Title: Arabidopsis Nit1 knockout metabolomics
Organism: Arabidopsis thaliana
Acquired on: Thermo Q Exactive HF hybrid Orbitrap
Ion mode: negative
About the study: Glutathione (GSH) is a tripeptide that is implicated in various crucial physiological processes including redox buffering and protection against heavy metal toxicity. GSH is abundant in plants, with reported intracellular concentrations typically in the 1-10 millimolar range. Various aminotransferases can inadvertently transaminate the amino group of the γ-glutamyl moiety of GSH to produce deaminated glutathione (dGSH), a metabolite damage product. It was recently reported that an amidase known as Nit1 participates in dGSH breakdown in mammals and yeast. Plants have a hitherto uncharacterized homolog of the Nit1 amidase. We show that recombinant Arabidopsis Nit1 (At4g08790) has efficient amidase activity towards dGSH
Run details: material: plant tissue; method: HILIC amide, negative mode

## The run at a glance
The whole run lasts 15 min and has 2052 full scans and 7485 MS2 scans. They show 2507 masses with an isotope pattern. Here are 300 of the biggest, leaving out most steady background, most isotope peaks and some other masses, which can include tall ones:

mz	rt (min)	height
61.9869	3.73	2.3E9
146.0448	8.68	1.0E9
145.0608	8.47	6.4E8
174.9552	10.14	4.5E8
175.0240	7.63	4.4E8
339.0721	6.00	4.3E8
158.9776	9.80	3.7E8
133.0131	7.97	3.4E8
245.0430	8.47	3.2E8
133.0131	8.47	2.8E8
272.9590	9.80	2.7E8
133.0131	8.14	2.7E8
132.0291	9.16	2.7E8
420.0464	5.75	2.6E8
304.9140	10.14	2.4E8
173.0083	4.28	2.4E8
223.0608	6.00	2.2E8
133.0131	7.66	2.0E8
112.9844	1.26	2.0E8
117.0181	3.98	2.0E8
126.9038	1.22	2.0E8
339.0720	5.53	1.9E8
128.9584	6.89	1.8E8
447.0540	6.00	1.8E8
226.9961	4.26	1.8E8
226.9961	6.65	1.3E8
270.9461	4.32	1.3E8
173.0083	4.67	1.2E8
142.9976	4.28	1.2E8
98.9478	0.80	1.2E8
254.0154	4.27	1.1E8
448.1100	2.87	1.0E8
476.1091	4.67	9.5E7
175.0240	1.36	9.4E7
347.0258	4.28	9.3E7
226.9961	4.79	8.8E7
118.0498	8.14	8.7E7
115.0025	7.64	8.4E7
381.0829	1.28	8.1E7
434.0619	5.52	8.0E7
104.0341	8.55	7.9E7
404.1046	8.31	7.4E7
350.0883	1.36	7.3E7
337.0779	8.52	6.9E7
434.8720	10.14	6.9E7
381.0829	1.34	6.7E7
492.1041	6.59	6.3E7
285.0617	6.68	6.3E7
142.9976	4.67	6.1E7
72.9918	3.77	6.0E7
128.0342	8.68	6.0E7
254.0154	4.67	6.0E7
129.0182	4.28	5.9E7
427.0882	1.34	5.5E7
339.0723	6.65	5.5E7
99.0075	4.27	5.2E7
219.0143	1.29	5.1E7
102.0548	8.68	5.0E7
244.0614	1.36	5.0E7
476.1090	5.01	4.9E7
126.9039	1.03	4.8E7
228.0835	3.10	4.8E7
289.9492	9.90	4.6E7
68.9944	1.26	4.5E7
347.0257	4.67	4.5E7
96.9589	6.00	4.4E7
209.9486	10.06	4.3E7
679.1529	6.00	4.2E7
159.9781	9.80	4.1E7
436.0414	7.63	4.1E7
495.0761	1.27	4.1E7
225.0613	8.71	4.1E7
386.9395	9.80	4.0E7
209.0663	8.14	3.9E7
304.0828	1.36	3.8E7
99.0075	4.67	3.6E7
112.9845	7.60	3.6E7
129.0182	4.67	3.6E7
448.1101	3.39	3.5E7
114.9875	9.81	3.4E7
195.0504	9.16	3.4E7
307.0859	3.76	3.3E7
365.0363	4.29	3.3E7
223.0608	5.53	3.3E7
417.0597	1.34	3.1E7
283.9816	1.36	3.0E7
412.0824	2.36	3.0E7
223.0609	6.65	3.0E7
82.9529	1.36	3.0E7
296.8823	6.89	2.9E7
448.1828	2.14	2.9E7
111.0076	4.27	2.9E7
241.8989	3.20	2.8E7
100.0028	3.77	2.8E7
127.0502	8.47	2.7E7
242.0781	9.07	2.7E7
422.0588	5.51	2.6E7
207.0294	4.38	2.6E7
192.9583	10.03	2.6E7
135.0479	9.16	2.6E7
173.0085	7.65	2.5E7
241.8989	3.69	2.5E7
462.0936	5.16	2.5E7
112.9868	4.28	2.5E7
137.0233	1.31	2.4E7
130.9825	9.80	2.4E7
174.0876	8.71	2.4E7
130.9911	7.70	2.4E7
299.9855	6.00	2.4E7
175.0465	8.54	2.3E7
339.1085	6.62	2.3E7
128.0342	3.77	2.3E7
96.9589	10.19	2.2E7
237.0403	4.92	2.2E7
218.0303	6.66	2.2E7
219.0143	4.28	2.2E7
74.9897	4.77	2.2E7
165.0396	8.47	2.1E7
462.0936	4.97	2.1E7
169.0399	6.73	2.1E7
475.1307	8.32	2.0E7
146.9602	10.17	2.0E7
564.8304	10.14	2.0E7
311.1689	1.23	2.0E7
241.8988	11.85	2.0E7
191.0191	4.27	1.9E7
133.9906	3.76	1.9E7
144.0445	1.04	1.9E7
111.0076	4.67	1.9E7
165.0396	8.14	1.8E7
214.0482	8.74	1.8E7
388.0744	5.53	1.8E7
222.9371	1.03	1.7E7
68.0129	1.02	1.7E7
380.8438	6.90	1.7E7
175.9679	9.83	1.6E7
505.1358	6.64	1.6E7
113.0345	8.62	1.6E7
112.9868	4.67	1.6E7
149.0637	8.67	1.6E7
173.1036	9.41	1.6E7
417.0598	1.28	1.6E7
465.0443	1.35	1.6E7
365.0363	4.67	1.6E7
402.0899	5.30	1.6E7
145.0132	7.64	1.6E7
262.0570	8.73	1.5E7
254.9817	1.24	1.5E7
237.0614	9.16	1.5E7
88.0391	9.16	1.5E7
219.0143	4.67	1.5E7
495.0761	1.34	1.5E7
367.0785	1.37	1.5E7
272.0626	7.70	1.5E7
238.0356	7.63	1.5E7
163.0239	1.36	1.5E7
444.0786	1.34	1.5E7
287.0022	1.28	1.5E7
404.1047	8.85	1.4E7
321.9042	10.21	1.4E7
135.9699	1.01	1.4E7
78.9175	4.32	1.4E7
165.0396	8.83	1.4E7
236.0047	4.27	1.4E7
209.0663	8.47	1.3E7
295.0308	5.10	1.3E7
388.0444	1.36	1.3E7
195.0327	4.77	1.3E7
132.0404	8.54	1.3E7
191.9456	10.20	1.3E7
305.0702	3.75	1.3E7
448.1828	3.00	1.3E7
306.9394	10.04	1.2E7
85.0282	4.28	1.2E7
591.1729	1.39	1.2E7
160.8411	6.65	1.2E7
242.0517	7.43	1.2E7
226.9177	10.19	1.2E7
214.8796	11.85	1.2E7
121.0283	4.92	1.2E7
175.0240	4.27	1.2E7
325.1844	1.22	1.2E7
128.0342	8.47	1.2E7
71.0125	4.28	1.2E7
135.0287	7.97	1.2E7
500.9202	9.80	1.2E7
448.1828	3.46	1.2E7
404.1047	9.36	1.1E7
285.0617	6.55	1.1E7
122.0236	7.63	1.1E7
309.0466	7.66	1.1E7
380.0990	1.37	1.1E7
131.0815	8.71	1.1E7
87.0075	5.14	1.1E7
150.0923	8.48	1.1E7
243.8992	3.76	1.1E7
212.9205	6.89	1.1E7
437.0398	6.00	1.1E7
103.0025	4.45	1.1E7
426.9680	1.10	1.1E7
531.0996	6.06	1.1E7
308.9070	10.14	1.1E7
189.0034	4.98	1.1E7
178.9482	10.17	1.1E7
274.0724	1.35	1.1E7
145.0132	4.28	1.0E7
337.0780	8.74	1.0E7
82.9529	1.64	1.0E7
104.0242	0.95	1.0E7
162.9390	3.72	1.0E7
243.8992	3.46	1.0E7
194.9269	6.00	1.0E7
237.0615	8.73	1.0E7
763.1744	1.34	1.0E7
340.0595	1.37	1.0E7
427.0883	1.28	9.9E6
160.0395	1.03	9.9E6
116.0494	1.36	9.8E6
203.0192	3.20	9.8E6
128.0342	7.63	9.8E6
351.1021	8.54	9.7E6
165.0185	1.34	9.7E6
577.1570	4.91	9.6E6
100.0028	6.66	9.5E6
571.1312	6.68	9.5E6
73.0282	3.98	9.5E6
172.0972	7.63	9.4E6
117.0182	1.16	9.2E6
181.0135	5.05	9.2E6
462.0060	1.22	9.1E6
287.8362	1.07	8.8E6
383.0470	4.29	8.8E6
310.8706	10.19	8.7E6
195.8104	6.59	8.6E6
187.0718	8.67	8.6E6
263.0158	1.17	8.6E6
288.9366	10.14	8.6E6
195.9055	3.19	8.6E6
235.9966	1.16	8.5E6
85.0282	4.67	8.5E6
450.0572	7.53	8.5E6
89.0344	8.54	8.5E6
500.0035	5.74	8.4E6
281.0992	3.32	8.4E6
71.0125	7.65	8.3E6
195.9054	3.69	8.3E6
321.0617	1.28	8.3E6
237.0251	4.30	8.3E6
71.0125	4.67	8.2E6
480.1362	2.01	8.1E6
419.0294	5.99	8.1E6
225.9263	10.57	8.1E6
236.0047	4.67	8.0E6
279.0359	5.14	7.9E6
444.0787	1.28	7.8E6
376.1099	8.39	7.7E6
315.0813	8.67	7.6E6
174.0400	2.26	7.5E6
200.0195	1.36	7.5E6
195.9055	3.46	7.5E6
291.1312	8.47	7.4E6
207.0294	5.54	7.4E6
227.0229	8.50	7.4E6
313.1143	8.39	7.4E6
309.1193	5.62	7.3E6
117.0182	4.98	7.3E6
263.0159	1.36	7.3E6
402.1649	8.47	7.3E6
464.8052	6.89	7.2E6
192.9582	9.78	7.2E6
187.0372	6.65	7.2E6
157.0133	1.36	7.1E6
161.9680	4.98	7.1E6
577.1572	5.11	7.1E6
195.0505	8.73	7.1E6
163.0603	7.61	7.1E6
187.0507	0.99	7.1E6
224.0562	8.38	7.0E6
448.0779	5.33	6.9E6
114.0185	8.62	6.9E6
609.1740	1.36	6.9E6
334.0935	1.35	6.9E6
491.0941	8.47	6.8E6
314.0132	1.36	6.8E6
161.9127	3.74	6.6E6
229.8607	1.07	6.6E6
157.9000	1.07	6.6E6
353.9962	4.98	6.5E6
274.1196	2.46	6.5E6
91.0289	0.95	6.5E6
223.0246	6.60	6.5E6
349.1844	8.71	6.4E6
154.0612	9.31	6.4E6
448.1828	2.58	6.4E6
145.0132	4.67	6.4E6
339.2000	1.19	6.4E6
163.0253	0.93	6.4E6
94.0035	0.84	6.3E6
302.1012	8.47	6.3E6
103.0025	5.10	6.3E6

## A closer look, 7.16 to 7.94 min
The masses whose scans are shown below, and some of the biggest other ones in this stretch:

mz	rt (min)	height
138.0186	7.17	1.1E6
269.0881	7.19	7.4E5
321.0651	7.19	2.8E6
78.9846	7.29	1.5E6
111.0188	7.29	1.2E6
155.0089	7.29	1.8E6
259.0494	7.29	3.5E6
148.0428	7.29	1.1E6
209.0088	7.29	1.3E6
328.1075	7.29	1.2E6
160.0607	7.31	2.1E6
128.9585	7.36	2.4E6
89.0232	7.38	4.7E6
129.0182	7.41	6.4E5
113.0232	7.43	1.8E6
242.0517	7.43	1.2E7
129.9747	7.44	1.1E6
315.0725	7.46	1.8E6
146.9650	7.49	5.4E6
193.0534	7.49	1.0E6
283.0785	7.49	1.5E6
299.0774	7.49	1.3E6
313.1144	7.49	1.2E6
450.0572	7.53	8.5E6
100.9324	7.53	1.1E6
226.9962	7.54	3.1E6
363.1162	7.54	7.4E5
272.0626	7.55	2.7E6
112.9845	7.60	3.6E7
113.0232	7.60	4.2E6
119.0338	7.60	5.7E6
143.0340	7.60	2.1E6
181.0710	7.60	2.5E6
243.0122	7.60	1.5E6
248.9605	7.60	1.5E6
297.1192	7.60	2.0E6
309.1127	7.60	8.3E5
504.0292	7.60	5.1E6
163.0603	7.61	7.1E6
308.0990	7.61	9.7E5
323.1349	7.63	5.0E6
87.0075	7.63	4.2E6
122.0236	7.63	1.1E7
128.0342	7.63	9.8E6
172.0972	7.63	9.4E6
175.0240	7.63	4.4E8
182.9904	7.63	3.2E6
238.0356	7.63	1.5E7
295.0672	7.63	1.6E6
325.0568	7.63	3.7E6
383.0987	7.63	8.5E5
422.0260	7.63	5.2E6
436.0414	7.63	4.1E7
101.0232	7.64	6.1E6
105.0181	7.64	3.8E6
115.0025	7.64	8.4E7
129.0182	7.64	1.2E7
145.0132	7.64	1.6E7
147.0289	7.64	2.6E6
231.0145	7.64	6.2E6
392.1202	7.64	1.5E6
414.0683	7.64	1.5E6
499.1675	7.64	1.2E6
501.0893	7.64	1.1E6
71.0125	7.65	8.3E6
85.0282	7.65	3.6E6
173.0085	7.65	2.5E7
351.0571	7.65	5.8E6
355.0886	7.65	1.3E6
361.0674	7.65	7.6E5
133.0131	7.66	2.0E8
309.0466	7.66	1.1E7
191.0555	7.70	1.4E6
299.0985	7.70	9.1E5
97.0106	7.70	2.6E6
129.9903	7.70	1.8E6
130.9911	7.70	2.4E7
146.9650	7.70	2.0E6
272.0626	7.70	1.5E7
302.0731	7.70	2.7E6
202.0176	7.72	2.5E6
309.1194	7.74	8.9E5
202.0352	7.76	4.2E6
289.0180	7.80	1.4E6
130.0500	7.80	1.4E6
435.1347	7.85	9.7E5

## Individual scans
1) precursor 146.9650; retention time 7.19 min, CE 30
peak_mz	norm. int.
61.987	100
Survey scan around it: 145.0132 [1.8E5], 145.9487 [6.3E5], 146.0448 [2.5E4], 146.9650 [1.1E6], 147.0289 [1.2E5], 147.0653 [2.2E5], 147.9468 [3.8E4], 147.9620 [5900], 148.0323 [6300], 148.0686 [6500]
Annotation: Reads as inorganic or metal-containing ion. A better scan would help confirm this. Estimated probability 0.71.

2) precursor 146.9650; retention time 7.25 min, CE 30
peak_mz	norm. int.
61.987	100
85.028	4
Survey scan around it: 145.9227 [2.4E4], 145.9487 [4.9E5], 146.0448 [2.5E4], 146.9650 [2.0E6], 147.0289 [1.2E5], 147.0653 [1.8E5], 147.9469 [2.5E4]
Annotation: Reads as inorganic or metal-containing ion. Estimated probability 0.80.

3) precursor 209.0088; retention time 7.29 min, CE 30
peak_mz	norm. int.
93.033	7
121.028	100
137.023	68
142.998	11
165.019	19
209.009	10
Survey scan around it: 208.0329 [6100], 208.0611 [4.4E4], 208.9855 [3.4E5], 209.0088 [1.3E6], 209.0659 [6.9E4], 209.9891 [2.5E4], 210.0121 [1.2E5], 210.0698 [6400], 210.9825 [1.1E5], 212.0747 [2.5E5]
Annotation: C9H5O6-; most likely C9H6O6 as [M-H]-. No structure assigned. Estimated probability 1.00.
Candidates for C9H6O6 [M-H]-, with the chance of each: 0.17 Trimesic acid, O=C(O)c1cc(C(=O)O)cc(C(=O)O)c1; 0.10 1,2,4-Benzenetricarboxylic acid, O=C(O)c1ccc(C(=O)O)c(C(=O)O)c1; 0.07 5-[(E)-2-carboxyethenyl]-6-oxopyran-2-carboxylic acid, O=C(O)C=Cc1ccc(C(=O)O)oc1=O; 0.05 Hemimellitic acid, O=C(O)c1cccc(C(=O)O)c1C(=O)O; 0.61 none of these
Peak assignments: 93.033: C6H5O-; 121.028: C7H5O2- (C2O4 lost); 137.023: C7H5O3- (C2O3 lost); 142.998: C5H3O5- (C4H2O lost); 165.019: C8H5O4- (CO2 lost); 209.009: precursor

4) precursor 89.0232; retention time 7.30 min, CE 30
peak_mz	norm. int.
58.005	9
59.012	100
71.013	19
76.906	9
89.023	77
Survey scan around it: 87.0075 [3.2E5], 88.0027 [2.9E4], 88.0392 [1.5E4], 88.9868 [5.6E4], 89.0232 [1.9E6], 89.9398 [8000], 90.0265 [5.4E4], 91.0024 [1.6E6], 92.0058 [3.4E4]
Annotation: C3H5O3-; most likely C3H6O3 as [M-H]-. No structure assigned. Estimated probability 0.88.
Peak assignments: 59.012: C2H3O2- (CH2O lost); 71.013: C3H3O2- (H2O lost); 89.023: precursor

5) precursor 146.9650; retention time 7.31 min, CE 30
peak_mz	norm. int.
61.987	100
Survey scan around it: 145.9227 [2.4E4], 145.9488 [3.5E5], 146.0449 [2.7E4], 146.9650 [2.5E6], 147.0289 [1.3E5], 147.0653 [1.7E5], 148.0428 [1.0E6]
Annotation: Reads as inorganic or metal-containing ion. A better scan would help confirm this. Estimated probability 0.73.

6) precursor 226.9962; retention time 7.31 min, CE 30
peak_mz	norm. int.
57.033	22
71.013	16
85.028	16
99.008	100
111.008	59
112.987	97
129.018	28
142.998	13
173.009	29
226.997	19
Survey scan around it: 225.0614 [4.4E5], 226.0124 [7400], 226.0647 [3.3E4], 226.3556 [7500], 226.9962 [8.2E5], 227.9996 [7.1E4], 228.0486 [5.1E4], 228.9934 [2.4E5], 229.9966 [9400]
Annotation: C6H8ClO7-; most likely C6H9ClO7 as [M-H]-. No structure assigned. Estimated probability 0.81.
Candidates, with the chance of each: 0.08 O=C1OC(C(O)CO)C2(O)OC12O as [M+Cl]-; 0.07 5-[(1S)-1,2-dihydroxyethyl]-4-hydroperoxyoxolane-2,3-dione, O=C1OC(C(O)CO)C(OO)C1=O as [M+Cl]-; 0.06 5-[(1S)-1,2-dihydroxyethyl]-3,3-dihydroxyoxolane-2,4-dione, O=C1OC(C(O)CO)C(=O)C1(O)O as [M+Cl]-; 0.04 O=C(O)C(O)C(O)C(Cl)C(O)C(=O)O as [M-H]- (in silico); 0.75 none of these
Peak assignments: 57.033: C3H5O-; 71.013: C3H3O2-; 85.028: C4H5O2-; 99.008: C4H3O3-; 111.008: C5H3O3-; 112.987: C4HO4-; 129.018: C5H5O4- (CH3ClO3 lost); 142.998: C5H3O5-; 226.997: precursor

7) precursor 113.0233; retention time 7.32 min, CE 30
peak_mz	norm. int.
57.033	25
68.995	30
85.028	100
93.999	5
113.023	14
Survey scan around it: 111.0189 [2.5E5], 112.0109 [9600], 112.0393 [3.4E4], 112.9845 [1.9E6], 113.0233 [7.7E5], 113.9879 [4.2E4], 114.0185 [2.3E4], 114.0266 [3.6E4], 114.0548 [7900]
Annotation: C5H5O3-; most likely C5H6O3 as [M-H]-. No structure assigned. Estimated probability 0.88. The spectrum may be mixed.
Candidates for C5H6O3 [M-H]-, with the chance of each: 0.39 CC1=C(O)C(=O)CO1; 0.06 2-methyloxolane-3,4-dione, CC1OCC(=O)C1=O; 0.04 3-hydroxy-2H-pyran-5-one, O=C1C=C(O)COC1; 0.51 none of these
Peak assignments: 57.033: C3H5O- (C2O2 lost); 85.028: C4H5O2- (CO lost); 113.023: precursor

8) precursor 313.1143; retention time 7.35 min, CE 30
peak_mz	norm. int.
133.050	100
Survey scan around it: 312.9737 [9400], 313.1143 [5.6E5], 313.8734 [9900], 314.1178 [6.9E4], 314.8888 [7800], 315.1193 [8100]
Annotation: Tentative composition C11H21O10-. Estimated probability 0.81.
Peak assignments: 133.050: C5H9O4-

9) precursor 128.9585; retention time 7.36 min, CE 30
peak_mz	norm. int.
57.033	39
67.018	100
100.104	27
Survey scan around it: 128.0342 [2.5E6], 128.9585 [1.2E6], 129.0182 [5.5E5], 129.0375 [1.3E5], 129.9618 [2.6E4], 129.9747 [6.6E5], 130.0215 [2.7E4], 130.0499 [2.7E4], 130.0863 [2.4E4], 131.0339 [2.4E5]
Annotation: Tentative composition C3HN2S2-. Much of the strong signal is not assigned to this ion.

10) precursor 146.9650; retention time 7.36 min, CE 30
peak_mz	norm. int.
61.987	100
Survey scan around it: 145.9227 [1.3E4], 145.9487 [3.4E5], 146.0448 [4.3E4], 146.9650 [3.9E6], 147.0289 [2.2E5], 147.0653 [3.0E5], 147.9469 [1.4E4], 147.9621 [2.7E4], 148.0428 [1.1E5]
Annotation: Reads as inorganic or metal-containing ion. A better scan would help confirm this. Estimated probability 0.67.

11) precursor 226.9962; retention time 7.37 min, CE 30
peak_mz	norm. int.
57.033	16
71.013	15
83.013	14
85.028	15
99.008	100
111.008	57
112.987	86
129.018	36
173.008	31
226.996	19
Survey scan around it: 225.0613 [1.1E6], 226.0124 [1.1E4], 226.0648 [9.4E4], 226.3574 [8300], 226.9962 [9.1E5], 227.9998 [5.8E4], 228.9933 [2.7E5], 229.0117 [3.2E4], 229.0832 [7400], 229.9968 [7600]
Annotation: C6H8ClO7-; most likely C6H9ClO7 as [M-H]-. No structure assigned. Estimated probability 0.81.
Candidates, with the chance of each: 0.08 O=C1OC(C(O)CO)C2(O)OC12O as [M+Cl]-; 0.07 5-[(1S)-1,2-dihydroxyethyl]-4-hydroperoxyoxolane-2,3-dione, O=C1OC(C(O)CO)C(OO)C1=O as [M+Cl]-; 0.06 5-[(1S)-1,2-dihydroxyethyl]-3,3-dihydroxyoxolane-2,4-dione, O=C1OC(C(O)CO)C(=O)C1(O)O as [M+Cl]-; 0.04 O=C(O)C(O)C(O)C(Cl)C(O)C(=O)O as [M-H]- (in silico); 0.75 none of these
Peak assignments: 57.033: C3H5O-; 71.013: C3H3O2-; 83.013: C4H3O2-; 85.028: C4H5O2-; 99.008: C4H3O3-; 111.008: C5H3O3-; 112.987: C4HO4-; 129.018: C5H5O4- (CH3ClO3 lost); 173.008: C6H5O6-; 226.996: precursor

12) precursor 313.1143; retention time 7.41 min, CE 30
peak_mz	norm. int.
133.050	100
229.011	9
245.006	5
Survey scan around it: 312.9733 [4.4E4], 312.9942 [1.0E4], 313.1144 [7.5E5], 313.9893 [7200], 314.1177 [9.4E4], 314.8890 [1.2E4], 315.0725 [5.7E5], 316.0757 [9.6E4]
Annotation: Tentative composition C11H21O10-. Estimated probability 0.81.
Peak assignments: 133.050: C5H9O4-

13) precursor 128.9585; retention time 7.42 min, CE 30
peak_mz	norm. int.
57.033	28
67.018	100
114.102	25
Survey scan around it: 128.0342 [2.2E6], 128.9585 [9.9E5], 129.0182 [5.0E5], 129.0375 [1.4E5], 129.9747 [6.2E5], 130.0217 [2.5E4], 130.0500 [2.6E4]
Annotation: Tentative composition C3HN2S2-. Much of the strong signal is not assigned to this ion.

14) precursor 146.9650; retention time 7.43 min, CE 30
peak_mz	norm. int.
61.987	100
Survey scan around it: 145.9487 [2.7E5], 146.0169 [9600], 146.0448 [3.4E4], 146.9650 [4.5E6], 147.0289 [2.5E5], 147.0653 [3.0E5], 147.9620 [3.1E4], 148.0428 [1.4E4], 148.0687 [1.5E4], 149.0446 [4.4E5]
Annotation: Reads as inorganic or metal-containing ion. A better scan would help confirm this. Estimated probability 0.70.

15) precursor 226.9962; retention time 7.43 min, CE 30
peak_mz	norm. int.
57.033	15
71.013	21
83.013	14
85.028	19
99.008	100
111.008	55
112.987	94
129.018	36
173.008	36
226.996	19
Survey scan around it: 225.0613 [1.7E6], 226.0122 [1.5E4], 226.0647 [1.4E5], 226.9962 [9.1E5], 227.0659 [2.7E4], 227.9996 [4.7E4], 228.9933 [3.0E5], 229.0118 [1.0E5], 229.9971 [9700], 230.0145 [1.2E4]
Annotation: C6H8ClO7-; most likely C6H9ClO7 as [M-H]-. No structure assigned. Estimated probability 0.81.
Candidates, with the chance of each: 0.08 O=C1OC(C(O)CO)C2(O)OC12O as [M+Cl]-; 0.07 5-[(1S)-1,2-dihydroxyethyl]-4-hydroperoxyoxolane-2,3-dione, O=C1OC(C(O)CO)C(OO)C1=O as [M+Cl]-; 0.06 5-[(1S)-1,2-dihydroxyethyl]-3,3-dihydroxyoxolane-2,4-dione, O=C1OC(C(O)CO)C(=O)C1(O)O as [M+Cl]-; 0.04 O=C(O)C(O)C(O)C(Cl)C(O)C(=O)O as [M-H]- (in silico); 0.75 none of these
Peak assignments: 57.033: C3H5O-; 71.013: C3H3O2-; 83.013: C4H3O2-; 85.028: C4H5O2-; 99.008: C4H3O3-; 111.008: C5H3O3-; 112.987: C4HO4-; 129.018: C5H5O4- (CH3ClO3 lost); 173.008: C6H5O6-; 226.996: precursor

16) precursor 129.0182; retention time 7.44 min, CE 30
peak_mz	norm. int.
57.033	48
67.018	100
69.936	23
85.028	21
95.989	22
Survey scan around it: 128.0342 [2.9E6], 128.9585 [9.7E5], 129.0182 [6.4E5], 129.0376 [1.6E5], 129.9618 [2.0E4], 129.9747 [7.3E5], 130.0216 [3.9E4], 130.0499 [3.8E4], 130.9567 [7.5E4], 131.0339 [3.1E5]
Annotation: By mass alone: 85.028 C4H5O2-, 57.033 C3H5O-. The spectrum may be mixed.

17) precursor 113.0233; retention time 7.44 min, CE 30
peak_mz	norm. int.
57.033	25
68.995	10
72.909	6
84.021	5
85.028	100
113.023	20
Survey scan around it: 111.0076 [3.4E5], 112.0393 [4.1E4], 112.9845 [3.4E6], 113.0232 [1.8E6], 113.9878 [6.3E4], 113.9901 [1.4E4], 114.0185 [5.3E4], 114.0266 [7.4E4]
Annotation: Mass differences fit CO to 85.028. By mass alone: 85.028 C4H5O2-, 57.033 C3H5O-. The spectrum may be mixed.

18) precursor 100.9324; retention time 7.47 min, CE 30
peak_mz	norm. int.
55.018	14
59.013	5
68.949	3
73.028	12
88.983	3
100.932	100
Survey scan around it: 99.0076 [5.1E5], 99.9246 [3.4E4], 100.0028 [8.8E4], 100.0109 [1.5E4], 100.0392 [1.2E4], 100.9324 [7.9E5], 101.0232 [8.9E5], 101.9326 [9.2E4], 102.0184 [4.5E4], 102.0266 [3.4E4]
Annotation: Unassigned. The spectrum may be mixed.

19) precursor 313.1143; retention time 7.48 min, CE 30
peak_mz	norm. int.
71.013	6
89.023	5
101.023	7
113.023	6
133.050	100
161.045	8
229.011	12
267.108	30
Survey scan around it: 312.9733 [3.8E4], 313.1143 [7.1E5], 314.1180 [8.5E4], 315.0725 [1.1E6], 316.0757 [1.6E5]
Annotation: The ion is C11H21O10-. Estimated probability 0.99.
Peak assignments: 71.013: C3H3O2-; 89.023: C3H5O3-; 101.023: C4H5O3-; 113.023: C5H5O3-; 133.050: C5H9O4-; 161.045: C6H9O5-

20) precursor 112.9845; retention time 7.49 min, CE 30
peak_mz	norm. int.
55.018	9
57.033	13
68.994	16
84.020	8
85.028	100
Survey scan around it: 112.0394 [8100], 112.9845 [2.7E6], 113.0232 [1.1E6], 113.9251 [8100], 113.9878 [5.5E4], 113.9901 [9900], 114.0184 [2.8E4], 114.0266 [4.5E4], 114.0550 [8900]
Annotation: Mass differences fit CO2 to 68.994.

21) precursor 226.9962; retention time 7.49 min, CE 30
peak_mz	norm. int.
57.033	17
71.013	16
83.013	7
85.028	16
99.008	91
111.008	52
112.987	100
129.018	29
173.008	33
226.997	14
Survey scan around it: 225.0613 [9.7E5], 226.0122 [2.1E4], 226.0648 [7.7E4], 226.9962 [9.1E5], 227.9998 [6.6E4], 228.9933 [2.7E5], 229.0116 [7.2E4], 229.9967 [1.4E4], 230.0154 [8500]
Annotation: C6H8ClO7-; most likely C6H9ClO7 as [M-H]-. No structure assigned. Estimated probability 0.81.
Candidates, with the chance of each: 0.08 O=C1OC(C(O)CO)C2(O)OC12O as [M+Cl]-; 0.07 5-[(1S)-1,2-dihydroxyethyl]-4-hydroperoxyoxolane-2,3-dione, O=C1OC(C(O)CO)C(OO)C1=O as [M+Cl]-; 0.06 5-[(1S)-1,2-dihydroxyethyl]-3,3-dihydroxyoxolane-2,4-dione, O=C1OC(C(O)CO)C(=O)C1(O)O as [M+Cl]-; 0.04 O=C(O)C(O)C(O)C(Cl)C(O)C(=O)O as [M-H]- (in silico); 0.75 none of these
Peak assignments: 57.033: C3H5O-; 71.013: C3H3O2-; 83.013: C4H3O2-; 85.028: C4H5O2-; 99.008: C4H3O3-; 111.008: C5H3O3-; 112.987: C4HO4-; 129.018: C5H5O4- (CH3ClO3 lost); 173.008: C6H5O6-; 226.997: precursor

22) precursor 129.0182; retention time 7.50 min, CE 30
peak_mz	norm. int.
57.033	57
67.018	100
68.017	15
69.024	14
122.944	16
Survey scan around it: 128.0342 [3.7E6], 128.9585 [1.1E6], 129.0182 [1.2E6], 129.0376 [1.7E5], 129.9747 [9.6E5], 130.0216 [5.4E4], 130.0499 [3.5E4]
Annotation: Tentative composition C5H5O4-. Estimated probability 0.89. The spectrum may be mixed.
Peak assignments: 57.033: C3H5O- (C2O3 lost); 67.018: C4H3O- (CH2O3 lost)

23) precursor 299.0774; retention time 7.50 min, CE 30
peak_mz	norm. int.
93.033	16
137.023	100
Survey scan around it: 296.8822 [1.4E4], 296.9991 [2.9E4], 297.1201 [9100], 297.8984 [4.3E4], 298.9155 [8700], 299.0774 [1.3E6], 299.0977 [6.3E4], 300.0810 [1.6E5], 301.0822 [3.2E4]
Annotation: C13H15O8-; most likely C13H16O8 as [M-H]-. No structure assigned. Estimated probability 0.99.
Candidates for C13H16O8 [M-H]-, with the chance of each: 0.15 Benzoic acid + 1O, O-Hex, O=C(O)c1ccc(OC2OC(CO)C(O)C(O)C2O)cc1; 0.85 none of these
Peak assignments: 93.033: C6H5O-; 137.023: C7H5O3-

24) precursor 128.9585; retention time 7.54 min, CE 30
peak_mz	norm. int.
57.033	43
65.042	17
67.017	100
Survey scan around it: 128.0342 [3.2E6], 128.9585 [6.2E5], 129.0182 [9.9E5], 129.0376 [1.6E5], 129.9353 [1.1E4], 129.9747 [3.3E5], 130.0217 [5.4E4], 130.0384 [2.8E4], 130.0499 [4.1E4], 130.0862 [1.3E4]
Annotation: Tentative composition C3HN2S2-. Much of the strong signal is not assigned to this ion. The spectrum may be mixed.

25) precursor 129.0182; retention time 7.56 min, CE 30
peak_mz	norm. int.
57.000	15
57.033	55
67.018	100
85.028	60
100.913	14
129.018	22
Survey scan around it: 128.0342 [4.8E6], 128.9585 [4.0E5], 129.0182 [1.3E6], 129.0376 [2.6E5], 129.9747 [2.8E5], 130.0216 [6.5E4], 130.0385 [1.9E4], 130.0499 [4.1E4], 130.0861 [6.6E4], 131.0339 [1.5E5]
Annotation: Mass differences fit CO2 to 85.028. By mass alone: 85.028 C4H5O2-, 57.033 C3H5O-.

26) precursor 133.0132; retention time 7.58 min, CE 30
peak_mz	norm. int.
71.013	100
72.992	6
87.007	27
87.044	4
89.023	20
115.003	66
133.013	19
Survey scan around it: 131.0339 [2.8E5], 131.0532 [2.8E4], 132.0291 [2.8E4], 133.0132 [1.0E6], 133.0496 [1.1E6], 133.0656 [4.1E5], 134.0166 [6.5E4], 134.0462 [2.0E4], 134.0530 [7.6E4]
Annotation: Mass differences fit H2O to 115.003. By mass alone: 115.003 C4H3O4-, 89.023 C3H5O3-, 87.007 C3H3O3-, 72.992 C2HO3-, 71.013 C3H3O2-. Commonly read as 89.023 (lactate), though other structures fit. The spectrum may be mixed.

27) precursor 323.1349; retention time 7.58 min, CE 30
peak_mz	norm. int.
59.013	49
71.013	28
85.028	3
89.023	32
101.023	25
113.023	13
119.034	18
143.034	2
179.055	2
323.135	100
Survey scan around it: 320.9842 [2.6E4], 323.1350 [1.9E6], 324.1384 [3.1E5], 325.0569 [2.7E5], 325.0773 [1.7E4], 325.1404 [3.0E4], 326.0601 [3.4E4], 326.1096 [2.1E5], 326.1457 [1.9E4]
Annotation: Ranked ion formulas (unconfirmed): C13H23O9- 0.89; C14H19N4O5- 0.08. If C13H23O9-: assigned product ions: 179.055 C6H11O6-, 143.034 C6H7O4-, 119.034 C4H7O4-, 113.023 C5H5O3-, 101.023 C4H5O3-, 89.023 C3H5O3-, 85.028 C4H5O2-, 71.013 C3H3O2-, 59.013 C2H3O2-.

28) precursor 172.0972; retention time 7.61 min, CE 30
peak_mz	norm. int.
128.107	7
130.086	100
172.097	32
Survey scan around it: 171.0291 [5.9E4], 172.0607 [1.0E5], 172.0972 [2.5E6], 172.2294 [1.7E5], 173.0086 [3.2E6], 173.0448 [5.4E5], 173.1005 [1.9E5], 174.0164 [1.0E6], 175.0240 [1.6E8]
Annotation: Tentatively N-acetyl-l-leucine, CC(=O)NC(CC(C)C)C(=O)O or a related isomer (C8H15NO3, [M-H]-). Estimated probability 0.52.
Peak assignments: 128.107: C7H14NO- (CO2 lost); 130.086: C6H12NO2- (C2H2O lost); 172.097: precursor

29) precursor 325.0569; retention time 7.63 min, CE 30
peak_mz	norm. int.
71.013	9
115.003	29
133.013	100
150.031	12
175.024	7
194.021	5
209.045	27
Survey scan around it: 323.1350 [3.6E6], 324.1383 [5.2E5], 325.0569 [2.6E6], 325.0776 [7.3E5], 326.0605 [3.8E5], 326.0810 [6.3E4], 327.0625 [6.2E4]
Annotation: The ion is C14H13O9-. Estimated probability 1.00.
Peak assignments: 71.013: C3H3O2-; 115.003: C4H3O4-; 133.013: C4H5O5-; 150.031: C8H6O3-•; 175.024: C6H7O6-

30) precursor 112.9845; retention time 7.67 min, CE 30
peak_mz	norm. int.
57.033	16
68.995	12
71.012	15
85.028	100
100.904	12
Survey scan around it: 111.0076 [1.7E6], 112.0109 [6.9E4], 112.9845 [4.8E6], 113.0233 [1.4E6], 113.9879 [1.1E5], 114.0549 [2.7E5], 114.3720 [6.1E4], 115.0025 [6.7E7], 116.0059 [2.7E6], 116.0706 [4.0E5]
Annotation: Mass differences fit CO2 to 68.995.

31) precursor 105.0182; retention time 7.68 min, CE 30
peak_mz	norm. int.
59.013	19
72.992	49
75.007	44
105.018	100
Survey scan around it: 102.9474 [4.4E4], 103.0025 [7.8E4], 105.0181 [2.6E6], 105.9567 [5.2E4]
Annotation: Tentative composition C3H5O4-. Estimated probability 0.85.
Peak assignments: 59.013: C2H3O2- (CH2O2 lost); 72.992: C2HO3- (CH4O lost); 75.007: C2H3O3- (CH2O lost); 105.018: precursor

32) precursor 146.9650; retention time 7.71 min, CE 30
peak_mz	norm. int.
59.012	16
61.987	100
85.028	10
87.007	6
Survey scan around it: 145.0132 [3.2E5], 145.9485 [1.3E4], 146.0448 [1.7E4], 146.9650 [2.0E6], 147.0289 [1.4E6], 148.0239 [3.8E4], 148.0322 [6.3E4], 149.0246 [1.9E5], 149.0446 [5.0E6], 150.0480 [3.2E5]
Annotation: Unknown.

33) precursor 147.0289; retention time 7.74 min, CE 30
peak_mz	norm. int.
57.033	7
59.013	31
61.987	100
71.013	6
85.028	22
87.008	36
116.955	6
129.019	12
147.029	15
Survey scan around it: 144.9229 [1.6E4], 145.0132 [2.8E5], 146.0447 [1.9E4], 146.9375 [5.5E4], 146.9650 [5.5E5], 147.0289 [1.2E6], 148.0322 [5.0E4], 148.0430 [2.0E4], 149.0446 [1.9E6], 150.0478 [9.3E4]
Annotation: The ion is C5H7O5-. Estimated probability 0.92.
Peak assignments: 57.033: C3H5O- (C2H2O4 lost); 59.013: C2H3O2- (C3H4O3 lost); 71.013: C3H3O2- (C2H4O3 lost); 85.028: C4H5O2- (CH2O3 lost); 87.008: C3H3O3- (C2H4O2 lost); 129.019: C5H5O4- (H2O lost); 147.029: precursor

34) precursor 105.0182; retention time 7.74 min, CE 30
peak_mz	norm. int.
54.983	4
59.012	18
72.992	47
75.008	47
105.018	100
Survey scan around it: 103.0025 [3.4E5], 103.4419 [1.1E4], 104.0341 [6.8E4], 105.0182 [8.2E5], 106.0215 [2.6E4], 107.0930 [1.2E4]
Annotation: Tentative composition C3H5O4-. Estimated probability 0.85.
Peak assignments: 59.012: C2H3O2- (CH2O2 lost); 72.992: C2HO3- (CH4O lost); 75.008: C2H3O3- (CH2O lost); 105.018: precursor

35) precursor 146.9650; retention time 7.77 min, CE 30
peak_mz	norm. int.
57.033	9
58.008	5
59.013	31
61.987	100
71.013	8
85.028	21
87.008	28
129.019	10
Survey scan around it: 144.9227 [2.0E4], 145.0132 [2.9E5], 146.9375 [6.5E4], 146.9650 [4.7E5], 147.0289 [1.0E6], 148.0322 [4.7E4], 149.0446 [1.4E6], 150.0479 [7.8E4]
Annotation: No annotation. The spectrum may be mixed.

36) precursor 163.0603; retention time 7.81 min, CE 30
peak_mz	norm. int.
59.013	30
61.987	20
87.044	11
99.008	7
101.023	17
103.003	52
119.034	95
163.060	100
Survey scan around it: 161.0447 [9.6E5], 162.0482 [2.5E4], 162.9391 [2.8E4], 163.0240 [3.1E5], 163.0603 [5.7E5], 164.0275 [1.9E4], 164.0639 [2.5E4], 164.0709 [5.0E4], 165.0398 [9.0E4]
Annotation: Tentative composition C6H11O5-. Estimated probability 0.83.
Peak assignments: 59.013: C2H3O2-; 87.044: C4H7O2- (C2H4O3 lost); 99.008: C4H3O3-; 101.023: C4H5O3- (C2H6O2 lost); 103.003: C3H3O4- (C3H8O lost); 119.034: C4H7O4- (C2H4O lost); 163.060: precursor

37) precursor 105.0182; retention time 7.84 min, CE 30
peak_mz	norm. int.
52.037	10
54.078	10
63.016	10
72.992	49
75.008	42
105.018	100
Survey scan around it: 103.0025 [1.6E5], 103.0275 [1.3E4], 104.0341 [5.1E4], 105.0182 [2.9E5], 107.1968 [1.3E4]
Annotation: Mass differences fit CH2O to 75.008, CH4O to 72.992. By mass alone: 75.008 C2H3O3-, 72.992 C2HO3-.

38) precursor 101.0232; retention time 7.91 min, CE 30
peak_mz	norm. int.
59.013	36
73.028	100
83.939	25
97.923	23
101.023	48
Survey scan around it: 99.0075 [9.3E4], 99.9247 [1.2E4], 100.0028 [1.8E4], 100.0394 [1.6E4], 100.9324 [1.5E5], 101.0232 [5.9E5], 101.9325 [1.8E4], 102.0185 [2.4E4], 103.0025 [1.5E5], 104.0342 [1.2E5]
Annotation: Tentative composition C4H5O3-. Estimated probability 0.83.
Peak assignments: 59.013: C2H3O2- (C2H2O lost); 73.028: C3H5O2- (CO lost); 101.023: precursor

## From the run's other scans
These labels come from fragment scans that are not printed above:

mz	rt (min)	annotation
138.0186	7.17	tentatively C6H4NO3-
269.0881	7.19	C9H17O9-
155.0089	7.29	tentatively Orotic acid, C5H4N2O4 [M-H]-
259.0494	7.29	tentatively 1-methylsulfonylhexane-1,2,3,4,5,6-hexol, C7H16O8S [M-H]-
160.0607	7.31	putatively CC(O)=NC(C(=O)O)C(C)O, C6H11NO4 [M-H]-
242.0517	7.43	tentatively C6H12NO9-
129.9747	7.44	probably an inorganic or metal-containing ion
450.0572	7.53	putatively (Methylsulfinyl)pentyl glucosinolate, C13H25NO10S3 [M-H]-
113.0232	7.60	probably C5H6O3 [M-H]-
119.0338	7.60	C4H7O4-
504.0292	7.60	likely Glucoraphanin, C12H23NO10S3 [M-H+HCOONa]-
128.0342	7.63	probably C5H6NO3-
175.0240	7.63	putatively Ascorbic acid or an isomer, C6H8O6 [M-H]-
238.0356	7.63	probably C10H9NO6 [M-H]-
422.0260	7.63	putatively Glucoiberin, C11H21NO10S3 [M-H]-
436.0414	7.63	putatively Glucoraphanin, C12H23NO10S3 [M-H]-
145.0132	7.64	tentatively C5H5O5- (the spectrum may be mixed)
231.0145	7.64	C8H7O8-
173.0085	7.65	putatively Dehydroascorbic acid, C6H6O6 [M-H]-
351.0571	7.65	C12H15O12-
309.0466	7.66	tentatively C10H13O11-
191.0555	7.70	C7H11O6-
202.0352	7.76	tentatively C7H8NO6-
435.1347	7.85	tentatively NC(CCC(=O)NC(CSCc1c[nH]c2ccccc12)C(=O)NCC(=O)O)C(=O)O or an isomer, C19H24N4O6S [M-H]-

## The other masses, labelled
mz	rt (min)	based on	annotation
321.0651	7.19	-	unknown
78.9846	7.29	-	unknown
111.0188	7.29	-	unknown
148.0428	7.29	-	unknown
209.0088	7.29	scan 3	probably C9H6O6 [M-H]-
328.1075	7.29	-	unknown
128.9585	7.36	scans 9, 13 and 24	tentatively C3HN2S2- (the spectrum may be mixed)
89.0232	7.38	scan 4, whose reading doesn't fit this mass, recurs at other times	unknown (perhaps background, or a peak's tail)
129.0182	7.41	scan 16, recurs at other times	unknown (perhaps background, or a peak's tail)
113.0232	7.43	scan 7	probably C5H6O3 [M-H]- (the spectrum may be mixed)
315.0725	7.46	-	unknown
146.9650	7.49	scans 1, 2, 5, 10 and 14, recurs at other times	probably an inorganic or metal-containing ion (perhaps background, or a peak's tail)
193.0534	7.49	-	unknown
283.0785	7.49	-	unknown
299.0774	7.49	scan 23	probably C13H16O8 [M-H]-
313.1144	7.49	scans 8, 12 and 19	tentatively C11H21O10-
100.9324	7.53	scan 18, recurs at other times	unknown (perhaps background, or a peak's tail)
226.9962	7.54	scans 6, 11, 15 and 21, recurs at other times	probably C6H9ClO7 [M-H]- (perhaps background, or a peak's tail)
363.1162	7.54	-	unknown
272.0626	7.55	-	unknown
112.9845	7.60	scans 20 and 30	unknown
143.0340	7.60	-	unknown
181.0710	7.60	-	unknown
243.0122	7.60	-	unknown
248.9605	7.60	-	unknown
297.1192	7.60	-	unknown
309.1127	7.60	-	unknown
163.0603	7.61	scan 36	tentatively C6H11O5-
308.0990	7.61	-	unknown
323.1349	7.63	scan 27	unknown
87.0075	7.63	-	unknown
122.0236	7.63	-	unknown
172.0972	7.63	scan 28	tentatively N-acetyl-l-leucine or an isomer, C8H15NO3 [M-H]-
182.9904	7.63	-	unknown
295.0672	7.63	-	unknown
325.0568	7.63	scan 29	C14H13O9-
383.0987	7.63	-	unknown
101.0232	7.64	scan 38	tentatively C4H5O3-
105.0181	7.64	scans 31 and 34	tentatively C3H5O4-
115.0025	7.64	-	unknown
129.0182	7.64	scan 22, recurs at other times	tentatively C5H5O4- (the spectrum may be mixed) (perhaps background, or a peak's tail)
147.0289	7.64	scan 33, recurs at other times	C5H7O5- (perhaps background, or a peak's tail)
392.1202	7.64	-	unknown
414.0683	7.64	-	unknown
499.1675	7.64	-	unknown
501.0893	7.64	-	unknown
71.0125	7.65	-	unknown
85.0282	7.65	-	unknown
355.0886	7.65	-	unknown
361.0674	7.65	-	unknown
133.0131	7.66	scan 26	unknown
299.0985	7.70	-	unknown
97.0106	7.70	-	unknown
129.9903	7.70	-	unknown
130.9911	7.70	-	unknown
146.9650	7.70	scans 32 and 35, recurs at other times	unknown (perhaps background, or a peak's tail)
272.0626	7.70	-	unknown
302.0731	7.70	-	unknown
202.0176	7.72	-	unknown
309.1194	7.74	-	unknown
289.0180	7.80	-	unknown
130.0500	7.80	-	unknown